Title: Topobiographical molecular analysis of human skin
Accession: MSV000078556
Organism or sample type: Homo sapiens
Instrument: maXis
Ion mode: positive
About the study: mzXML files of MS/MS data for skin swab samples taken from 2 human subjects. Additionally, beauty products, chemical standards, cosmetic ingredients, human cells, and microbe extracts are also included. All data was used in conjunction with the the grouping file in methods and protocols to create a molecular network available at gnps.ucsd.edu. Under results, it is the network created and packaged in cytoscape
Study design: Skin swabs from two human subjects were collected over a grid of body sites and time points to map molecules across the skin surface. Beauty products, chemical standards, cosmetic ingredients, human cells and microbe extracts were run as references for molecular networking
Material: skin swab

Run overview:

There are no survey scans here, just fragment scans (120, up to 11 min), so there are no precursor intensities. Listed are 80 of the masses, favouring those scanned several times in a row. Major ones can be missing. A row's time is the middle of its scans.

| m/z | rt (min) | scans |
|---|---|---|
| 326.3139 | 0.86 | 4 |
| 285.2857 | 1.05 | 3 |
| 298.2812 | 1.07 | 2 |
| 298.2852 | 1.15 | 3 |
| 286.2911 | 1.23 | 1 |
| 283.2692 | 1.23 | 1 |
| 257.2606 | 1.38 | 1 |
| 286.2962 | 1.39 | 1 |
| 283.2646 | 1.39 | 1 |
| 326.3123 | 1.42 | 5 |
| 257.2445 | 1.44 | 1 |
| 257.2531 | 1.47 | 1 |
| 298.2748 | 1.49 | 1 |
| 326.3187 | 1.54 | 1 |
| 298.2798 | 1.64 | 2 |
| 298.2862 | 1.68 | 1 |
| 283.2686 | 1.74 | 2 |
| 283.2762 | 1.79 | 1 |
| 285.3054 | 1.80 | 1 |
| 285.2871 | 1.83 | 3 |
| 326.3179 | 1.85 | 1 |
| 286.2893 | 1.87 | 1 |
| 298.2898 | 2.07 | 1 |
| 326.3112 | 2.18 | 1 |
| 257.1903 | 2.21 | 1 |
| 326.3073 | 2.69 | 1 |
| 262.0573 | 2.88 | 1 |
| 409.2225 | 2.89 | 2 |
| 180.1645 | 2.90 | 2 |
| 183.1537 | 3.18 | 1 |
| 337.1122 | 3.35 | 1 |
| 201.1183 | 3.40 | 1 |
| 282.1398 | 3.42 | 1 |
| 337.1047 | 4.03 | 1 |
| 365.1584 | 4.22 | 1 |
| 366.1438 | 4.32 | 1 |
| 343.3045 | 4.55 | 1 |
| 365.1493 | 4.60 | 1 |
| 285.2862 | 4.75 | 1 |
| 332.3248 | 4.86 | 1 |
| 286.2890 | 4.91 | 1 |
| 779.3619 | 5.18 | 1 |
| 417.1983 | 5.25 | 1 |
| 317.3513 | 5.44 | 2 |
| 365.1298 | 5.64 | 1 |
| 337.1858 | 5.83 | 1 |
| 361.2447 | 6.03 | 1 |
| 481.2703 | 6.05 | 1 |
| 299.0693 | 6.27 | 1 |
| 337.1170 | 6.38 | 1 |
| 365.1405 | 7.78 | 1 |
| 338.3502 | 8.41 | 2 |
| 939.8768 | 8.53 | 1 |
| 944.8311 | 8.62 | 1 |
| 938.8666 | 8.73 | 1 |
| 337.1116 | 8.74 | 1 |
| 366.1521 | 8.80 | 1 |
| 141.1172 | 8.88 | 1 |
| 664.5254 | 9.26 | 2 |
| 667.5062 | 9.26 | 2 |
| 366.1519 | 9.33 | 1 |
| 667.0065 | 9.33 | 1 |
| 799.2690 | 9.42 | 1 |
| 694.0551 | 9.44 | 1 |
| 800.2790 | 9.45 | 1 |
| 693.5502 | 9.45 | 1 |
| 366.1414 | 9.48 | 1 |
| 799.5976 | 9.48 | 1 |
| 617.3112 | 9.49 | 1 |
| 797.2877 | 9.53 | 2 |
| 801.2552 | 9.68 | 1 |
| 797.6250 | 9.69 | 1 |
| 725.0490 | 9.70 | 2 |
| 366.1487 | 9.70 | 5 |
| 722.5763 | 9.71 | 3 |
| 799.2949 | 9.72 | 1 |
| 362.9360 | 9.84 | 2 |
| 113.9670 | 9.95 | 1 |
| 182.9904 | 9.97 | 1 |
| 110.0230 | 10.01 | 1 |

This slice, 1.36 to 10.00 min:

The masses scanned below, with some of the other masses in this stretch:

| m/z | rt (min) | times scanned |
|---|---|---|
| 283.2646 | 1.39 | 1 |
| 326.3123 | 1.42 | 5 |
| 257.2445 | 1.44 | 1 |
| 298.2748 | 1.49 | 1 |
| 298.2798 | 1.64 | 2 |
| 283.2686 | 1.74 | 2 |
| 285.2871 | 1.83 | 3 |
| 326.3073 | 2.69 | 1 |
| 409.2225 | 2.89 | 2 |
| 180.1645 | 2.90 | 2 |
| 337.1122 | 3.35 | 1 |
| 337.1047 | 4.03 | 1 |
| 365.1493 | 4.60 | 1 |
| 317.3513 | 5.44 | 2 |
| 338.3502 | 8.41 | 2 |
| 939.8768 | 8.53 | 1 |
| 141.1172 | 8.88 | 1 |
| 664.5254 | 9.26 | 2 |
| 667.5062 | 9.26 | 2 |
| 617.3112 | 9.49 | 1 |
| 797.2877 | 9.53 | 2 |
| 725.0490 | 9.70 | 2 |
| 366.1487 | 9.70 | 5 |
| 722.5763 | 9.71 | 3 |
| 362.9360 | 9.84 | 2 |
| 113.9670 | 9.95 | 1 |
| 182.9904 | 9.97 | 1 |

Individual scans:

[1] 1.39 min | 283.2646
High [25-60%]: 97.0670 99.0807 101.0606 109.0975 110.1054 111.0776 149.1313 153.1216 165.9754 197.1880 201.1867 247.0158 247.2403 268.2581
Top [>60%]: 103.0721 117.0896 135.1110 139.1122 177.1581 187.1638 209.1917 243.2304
Best ion formula, uncertain: C18H35O2+. Some main peaks are unassigned, so the spectrum may be mixed.

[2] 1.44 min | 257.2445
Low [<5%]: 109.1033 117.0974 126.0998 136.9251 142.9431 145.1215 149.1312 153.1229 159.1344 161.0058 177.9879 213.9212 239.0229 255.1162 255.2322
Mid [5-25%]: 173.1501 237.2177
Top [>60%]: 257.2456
Best ion formula, uncertain: C16H33O2+. This scan alone may not settle the call.

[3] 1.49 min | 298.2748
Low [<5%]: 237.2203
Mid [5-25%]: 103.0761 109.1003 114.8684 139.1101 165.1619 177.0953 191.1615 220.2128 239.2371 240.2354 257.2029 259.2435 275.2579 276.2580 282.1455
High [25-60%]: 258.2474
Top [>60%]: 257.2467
Best ion formula, uncertain: C18H36NO2+. This scan alone may not settle the call.
Annotated peaks:
257.2467 C16H33O2+ loss of C2H3N
239.2371 C16H31O+ loss of C2H5NO
237.2203 C16H29O+ loss of C2H7NO
165.1619 C12H21+
139.1101 C9H15O+
109.1003 C8H13+
103.0761 C5H11O2+

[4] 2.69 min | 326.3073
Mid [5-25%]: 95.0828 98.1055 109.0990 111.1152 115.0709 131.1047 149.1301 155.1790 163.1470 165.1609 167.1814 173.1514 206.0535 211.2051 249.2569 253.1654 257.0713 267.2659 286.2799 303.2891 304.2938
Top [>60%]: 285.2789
Best ion formula, uncertain: C20H40NO2+.
Annotated peaks:
285.2789 C18H37O2+ loss of C2H3N
267.2659 C18H35O+ loss of C2H5NO
249.2569 C18H33+ loss of C2H7NO2
211.2051 C14H27O+
173.1514 C10H21O2+
165.1609 C12H21+
163.1470 C12H19+
155.1790 C11H23+
149.1301 C11H17+
131.1047 C7H15O2+
111.1152 C8H15+
109.0990 C8H13+

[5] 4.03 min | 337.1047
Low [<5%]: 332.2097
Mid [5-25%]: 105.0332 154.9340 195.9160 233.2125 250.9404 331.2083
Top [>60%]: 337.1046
Best ion formula, uncertain: C18H18NaO5+. This ion alone may not settle the call.

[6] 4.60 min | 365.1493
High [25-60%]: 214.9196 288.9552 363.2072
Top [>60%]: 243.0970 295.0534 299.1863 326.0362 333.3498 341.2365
Best ion formula, uncertain: C19H22N2NaO4+. This ion alone may not settle the call.

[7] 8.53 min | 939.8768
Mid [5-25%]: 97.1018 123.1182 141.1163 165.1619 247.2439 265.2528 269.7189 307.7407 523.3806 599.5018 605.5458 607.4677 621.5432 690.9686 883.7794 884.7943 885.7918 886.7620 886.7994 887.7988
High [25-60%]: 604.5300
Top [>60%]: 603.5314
Ion C62H115O5+, likely [M+H-H2O]+ of C62H116O6; structure open.
Annotated peaks:
621.5432 C39H73O5+
605.5458 C39H73O4+
603.5314 C39H71O4+
599.5018 C39H67O4+
265.2528 C18H33O+
165.1619 C12H21+
97.1018 C7H13+

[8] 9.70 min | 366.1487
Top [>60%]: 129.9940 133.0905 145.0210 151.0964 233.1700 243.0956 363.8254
Best ion formula, uncertain: C16H25NNaO7+. This ion alone may not settle the call.

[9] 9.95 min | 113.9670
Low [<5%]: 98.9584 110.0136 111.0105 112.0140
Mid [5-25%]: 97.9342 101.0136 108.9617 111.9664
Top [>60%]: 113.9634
Likely inorganic or metal-containing ion. This scan alone may not settle the call.

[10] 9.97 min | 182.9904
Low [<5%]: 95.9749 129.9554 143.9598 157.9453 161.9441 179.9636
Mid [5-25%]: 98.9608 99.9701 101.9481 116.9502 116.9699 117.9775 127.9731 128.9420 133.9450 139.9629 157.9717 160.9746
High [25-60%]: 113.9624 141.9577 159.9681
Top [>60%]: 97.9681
Likely inorganic or metal-containing ion.

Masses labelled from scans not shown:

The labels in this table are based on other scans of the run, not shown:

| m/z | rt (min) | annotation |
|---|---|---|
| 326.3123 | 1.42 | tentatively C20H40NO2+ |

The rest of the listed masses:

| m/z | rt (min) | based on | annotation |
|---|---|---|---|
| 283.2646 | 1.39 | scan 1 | tentatively C18H35O2+ (the spectrum may be mixed) |
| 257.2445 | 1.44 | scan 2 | tentatively C16H33O2+ |
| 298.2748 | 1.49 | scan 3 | tentatively C18H36NO2+ |
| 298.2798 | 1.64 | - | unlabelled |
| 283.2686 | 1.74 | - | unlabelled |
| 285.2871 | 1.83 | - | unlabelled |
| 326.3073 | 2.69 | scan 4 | tentatively C20H40NO2+ |
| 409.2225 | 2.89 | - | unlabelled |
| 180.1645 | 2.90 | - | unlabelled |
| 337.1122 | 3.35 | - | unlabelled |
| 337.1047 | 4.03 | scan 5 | tentatively C18H18NaO5+ |
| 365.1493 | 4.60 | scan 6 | tentatively C19H22N2NaO4+ |
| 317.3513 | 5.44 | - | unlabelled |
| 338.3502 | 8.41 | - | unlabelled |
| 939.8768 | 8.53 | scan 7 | probably C62H116O6 [M+H-H2O]+ |
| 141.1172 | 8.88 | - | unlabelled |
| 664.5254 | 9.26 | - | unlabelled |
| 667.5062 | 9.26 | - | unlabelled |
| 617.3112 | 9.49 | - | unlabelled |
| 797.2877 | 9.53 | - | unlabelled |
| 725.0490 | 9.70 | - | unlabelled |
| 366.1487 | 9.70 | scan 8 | tentatively C16H25NNaO7+ |
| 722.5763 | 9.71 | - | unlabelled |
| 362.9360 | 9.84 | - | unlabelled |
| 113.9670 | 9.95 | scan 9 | probably an inorganic or metal-containing ion |
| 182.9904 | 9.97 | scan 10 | probably an inorganic or metal-containing ion |